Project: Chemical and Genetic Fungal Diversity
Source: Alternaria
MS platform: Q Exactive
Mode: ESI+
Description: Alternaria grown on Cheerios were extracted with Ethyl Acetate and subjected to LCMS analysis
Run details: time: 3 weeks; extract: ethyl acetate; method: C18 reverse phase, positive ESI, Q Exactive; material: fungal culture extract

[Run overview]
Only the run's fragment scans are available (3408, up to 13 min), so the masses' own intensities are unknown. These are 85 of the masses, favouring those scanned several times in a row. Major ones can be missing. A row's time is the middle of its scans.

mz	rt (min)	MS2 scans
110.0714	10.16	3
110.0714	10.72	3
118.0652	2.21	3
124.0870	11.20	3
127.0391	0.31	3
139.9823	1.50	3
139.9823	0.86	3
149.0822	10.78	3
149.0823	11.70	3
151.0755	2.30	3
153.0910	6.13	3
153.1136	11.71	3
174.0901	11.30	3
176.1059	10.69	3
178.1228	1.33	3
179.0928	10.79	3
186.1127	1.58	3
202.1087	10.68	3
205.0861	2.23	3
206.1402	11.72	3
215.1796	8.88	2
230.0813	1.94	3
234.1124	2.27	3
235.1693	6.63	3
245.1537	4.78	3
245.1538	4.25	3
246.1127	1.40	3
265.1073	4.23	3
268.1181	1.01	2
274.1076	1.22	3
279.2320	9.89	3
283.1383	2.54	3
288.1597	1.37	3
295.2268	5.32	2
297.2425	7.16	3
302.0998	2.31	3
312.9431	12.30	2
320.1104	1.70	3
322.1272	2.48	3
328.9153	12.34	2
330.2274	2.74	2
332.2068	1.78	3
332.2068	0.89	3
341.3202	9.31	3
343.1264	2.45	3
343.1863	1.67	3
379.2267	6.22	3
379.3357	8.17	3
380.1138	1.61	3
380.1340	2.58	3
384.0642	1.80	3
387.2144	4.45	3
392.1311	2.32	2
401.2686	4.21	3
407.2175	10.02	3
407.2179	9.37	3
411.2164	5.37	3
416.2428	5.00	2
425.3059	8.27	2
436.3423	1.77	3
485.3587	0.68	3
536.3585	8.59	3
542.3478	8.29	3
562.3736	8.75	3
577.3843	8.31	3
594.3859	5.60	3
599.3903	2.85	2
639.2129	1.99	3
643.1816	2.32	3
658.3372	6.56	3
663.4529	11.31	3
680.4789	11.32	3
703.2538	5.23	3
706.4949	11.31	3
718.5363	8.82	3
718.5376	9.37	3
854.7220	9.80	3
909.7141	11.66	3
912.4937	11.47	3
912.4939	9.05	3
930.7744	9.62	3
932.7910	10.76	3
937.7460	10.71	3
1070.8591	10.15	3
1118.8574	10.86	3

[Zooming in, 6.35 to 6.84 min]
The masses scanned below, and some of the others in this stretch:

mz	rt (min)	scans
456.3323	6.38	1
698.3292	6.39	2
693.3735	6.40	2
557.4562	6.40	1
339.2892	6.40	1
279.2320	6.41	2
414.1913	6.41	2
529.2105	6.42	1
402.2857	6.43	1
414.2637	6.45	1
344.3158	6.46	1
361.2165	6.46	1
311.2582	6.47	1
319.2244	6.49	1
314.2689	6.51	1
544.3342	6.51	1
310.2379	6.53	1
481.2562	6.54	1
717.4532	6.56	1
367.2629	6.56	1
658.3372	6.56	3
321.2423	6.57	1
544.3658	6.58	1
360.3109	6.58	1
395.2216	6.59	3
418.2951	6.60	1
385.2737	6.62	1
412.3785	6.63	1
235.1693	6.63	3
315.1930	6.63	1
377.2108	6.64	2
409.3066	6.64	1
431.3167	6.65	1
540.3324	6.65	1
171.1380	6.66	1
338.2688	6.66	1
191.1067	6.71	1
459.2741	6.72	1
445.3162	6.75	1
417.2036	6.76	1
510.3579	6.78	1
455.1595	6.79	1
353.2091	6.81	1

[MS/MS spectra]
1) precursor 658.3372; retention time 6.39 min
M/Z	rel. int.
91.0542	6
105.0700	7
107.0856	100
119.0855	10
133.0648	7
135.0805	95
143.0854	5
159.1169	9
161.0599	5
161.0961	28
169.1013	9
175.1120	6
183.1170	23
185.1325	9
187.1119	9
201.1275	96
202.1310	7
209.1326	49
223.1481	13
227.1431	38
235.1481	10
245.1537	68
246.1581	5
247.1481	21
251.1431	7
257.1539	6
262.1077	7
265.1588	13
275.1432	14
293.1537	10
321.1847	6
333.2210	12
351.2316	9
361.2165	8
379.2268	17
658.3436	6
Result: Fragments with one fitting formula: 169.1013 C13H13+, 159.1169 C12H15+, 135.0805 C9H11O+, 119.0855 C9H11+, 107.0856 C8H11+. Ranked ion formulas (unconfirmed): C39H48NO8+, score 0.43.

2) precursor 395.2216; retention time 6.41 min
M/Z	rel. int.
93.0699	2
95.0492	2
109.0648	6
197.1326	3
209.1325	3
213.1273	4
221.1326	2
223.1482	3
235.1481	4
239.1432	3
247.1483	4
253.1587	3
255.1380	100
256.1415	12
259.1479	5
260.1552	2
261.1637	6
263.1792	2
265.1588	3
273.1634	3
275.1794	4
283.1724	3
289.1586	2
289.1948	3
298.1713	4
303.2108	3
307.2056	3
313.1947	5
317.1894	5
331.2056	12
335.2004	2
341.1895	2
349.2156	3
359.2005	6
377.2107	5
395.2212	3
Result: Ion formula C25H31O4+; adduct and structure open.

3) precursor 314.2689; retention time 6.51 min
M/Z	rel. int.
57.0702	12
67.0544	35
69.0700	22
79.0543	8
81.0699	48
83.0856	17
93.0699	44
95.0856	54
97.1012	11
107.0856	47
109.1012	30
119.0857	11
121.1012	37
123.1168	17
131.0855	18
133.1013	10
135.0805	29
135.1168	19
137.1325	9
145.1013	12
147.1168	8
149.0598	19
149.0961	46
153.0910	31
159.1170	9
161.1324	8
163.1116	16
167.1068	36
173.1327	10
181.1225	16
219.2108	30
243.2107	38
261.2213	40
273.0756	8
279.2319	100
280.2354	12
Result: Peaks explained: 279.2319 C18H31O2+, 95.0856 C7H11+. C18H36NO3+; most likely C18H32O3 as [M+NH4]+. No structure assigned.

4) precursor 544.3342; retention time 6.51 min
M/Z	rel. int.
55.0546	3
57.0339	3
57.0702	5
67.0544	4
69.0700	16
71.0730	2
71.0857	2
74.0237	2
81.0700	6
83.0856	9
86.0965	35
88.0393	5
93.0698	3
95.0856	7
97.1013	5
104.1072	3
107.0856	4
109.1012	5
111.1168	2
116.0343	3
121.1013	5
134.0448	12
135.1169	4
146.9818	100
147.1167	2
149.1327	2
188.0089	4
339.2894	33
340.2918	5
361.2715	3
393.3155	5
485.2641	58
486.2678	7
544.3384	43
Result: Likely the lipid LPC 18:1 (C26H52NO7P, [M+Na]+).

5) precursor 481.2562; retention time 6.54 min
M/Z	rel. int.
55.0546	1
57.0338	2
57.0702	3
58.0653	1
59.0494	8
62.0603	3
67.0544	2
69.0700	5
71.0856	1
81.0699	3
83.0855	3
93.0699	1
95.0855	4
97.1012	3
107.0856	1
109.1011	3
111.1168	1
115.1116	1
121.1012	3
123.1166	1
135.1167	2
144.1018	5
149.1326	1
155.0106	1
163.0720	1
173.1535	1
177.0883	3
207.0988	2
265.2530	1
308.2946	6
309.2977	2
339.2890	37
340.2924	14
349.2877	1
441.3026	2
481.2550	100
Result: Ion formula C27H38NaO6+; adduct and structure open. This ion alone may not settle the call.

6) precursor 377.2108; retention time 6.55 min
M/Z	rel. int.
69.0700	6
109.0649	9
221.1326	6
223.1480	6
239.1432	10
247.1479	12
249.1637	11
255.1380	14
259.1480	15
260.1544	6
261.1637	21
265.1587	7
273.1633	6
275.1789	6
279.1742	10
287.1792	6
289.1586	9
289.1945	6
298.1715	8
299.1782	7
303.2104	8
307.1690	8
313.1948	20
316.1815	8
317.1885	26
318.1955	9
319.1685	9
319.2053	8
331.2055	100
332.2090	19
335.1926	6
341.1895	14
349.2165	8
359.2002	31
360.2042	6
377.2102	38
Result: Precursor loses H2O to 359.2002, 2 H2O to 341.1895, CH2O2 to 331.2055, CH2O2 + H2O to 313.1948. C25H29O3+; most likely C25H28O3 as [M+H]+. No structure assigned.

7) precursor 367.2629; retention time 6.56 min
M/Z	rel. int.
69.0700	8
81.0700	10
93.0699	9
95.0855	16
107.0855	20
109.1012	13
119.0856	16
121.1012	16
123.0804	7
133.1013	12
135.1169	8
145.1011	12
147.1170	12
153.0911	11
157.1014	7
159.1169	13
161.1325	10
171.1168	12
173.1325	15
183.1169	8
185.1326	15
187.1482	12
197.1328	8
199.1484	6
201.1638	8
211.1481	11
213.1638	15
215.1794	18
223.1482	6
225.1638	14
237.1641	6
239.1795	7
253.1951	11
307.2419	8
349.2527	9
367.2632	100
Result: Assigned ions: 215.1794 C16H23+, 107.0855 C8H11+. Ion formula C25H35O2+; adduct and structure open.

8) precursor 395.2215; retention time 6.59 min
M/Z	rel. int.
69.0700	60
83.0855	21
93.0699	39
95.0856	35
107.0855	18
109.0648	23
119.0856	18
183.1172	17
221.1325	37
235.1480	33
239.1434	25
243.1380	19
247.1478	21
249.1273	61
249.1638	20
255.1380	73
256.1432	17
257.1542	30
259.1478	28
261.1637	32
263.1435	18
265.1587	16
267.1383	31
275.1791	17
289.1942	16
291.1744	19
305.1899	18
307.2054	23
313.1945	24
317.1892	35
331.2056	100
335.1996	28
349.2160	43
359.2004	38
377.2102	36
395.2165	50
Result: Peaks explained: 331.2056 C24H27O+, 255.1380 C17H19O2+, 249.1273 C18H17O+. Ion formula C25H31O4+; adduct and structure open.

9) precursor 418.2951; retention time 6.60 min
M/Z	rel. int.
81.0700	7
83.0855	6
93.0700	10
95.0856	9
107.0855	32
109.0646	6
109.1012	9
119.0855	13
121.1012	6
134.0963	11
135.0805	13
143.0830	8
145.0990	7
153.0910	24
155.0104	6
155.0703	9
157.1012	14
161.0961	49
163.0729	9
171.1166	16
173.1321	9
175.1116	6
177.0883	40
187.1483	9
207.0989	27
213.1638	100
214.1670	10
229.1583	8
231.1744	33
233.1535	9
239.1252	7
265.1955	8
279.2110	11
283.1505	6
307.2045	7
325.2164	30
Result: Ion formula probably C25H40NO4+.
Ranked candidates for C25H36O4 [M+NH4]+: Ophiobolin A, CC(C)=CC1CC(C)C2(CCC3(C)CC4C(C(=O)CC4(C)O)C(C=O)=CCC32)O1: 0.25; none of these: 0.75

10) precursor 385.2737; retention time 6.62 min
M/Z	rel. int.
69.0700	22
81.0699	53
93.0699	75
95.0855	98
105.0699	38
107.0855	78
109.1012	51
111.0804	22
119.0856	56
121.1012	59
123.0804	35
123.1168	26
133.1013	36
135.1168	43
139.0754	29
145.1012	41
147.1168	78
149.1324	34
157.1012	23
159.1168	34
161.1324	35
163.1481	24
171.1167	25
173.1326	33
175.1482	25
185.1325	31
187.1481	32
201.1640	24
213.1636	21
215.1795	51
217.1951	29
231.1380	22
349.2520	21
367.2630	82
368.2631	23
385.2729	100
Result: Ion formula C25H37O3+; adduct and structure open.

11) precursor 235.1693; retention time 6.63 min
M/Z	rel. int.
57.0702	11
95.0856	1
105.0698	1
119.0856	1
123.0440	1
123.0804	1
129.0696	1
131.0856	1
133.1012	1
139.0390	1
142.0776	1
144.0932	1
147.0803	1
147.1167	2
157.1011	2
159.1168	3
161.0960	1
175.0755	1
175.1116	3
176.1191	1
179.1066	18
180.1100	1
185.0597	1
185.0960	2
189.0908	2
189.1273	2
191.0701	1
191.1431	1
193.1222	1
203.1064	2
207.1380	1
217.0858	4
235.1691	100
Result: C15H23O2+; most likely C15H22O2 as [M+H]+. No structure assigned.
Ranked candidates for C15H22O2 [M+H]+: 3,5-Ditert-butyl-4-hydroxybenzaldehyde, CC(C)(C)c1cc(C=O)cc(C(C)(C)C)c1O: 0.37; 3,5-Di-tert-butylsalicylaldehyde, CC(C)(C)c1cc(C=O)c(O)c(C(C)(C)C)c1: 0.19; 3,5-Di-tert-butylbenzoic acid, CC(C)(C)c1cc(C(=O)O)cc(C(C)(C)C)c1: 0.04; none of these: 0.40

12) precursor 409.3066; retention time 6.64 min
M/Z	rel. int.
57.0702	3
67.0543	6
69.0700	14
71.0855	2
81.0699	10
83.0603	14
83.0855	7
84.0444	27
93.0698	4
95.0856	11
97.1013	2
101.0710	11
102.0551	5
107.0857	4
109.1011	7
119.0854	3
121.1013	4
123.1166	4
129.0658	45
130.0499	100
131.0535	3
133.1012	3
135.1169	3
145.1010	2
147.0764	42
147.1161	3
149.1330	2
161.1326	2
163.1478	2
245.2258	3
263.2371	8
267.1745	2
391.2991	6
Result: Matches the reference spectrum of FA 18:2 amide of glutamine: C23H40N2O4, ion [M+H]+. Double-bond position and branching are not determined.

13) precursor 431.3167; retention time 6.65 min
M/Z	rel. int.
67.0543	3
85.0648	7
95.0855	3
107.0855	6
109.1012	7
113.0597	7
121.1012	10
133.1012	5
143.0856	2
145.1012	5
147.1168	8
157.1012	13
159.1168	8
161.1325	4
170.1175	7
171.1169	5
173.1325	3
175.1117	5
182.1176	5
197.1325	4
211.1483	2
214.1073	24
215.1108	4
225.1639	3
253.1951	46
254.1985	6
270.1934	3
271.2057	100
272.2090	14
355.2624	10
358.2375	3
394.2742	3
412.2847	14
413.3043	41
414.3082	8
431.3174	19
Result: C27H43O4+; most likely C27H42O4 as [M+H]+. No structure assigned. Likely class: Steroids and steroid derivatives.

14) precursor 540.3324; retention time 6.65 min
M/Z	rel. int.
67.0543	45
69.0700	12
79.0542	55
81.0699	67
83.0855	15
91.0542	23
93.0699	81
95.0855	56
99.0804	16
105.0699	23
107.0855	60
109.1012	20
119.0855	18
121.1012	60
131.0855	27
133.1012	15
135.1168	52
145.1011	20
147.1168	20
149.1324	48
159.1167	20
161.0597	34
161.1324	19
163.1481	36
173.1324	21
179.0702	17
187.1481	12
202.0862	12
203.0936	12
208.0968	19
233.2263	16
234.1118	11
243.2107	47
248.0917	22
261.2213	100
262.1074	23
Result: Ion formula C32H46NO6+; adduct and structure open. This ion alone may not settle the call.

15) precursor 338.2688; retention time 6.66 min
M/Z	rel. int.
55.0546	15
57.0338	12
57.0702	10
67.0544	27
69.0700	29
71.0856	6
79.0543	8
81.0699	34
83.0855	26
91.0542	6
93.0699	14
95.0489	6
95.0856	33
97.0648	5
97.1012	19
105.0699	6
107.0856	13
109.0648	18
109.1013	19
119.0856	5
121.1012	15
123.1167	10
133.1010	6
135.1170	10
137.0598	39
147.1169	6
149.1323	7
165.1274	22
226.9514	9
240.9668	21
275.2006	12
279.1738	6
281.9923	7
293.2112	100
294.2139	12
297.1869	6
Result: Ion formula C20H36NO3+; adduct and structure open.

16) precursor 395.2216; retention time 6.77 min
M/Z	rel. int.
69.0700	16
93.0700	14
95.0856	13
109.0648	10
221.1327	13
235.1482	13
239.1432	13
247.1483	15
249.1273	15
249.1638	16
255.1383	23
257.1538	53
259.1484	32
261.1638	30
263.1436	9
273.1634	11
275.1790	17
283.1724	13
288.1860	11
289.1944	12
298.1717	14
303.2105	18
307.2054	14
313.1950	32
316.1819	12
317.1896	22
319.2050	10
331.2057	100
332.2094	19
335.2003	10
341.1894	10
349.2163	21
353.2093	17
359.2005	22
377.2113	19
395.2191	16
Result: Ion formula C25H31O4+; adduct and structure open.

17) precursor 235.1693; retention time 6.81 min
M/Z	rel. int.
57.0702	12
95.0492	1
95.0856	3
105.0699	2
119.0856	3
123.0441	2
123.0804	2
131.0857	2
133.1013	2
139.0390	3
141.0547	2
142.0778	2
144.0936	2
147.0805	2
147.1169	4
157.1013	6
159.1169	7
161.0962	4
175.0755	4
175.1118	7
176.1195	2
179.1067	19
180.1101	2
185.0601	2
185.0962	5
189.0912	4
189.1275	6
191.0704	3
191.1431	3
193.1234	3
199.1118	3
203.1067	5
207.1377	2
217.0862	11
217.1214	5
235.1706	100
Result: C15H23O2+; most likely C15H22O2 as [M+H]+. No structure assigned.
Ranked candidates for C15H22O2 [M+H]+: 3,5-Ditert-butyl-4-hydroxybenzaldehyde, CC(C)(C)c1cc(C=O)cc(C(C)(C)C)c1O: 0.37; 3,5-Di-tert-butylsalicylaldehyde, CC(C)(C)c1cc(C=O)c(O)c(C(C)(C)C)c1: 0.19; 3,5-Di-tert-butylbenzoic acid, CC(C)(C)c1cc(C(=O)O)cc(C(C)(C)C)c1: 0.04; none of these: 0.40

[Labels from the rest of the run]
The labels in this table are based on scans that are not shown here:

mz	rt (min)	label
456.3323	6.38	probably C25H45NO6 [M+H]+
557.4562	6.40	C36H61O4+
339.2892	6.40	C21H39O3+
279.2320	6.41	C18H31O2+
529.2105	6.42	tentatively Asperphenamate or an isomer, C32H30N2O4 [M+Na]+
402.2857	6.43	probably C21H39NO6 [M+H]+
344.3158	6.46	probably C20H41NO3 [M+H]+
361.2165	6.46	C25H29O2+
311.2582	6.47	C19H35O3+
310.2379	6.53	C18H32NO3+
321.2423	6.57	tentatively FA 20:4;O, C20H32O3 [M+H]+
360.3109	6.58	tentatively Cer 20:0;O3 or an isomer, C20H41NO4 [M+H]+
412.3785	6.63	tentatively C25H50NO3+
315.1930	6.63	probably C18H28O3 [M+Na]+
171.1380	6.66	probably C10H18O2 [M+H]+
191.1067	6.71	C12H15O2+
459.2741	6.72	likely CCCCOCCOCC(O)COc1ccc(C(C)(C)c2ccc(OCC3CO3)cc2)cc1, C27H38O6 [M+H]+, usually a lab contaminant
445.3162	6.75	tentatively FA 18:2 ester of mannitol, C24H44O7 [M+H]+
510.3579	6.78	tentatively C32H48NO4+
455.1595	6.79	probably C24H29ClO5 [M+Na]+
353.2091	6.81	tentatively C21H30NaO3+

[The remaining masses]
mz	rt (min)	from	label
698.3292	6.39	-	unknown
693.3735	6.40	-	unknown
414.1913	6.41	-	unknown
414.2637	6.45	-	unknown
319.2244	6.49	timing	probably [M+Na]+ of the molecule that gives 314.2689 (C18H32O3)
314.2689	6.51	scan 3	probably C18H32O3 [M+NH4]+
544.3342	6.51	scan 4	likely LPC 18:1, C26H52NO7P [M+Na]+
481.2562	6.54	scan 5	probably C27H38NaO6+
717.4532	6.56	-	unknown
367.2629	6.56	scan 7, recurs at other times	C25H35O2+ (perhaps background, or a peak's tail)
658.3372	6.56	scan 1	unknown
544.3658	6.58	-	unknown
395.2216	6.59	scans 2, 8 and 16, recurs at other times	C25H31O4+ (perhaps background, or a peak's tail)
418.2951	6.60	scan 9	tentatively C25H40NO4+
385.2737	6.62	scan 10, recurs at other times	C25H37O3+ (perhaps background, or a peak's tail)
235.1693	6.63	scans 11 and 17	probably C15H22O2 [M+H]+
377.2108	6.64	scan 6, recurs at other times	probably C25H28O3 [M+H]+ (perhaps background, or a peak's tail)
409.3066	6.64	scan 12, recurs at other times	putatively FA 18:2 amide of glutamine, C23H40N2O4 [M+H]+ (perhaps background, or a peak's tail)
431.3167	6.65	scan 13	probably C27H42O4 [M+H]+
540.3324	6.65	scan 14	probably C32H46NO6+
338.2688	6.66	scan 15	C20H36NO3+
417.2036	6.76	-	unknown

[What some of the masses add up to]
- At 6.51 min, 2 masses probably come from one molecule, C18H32O3: 314.2689 [M+NH4]+ and 319.2244 [M+Na]+.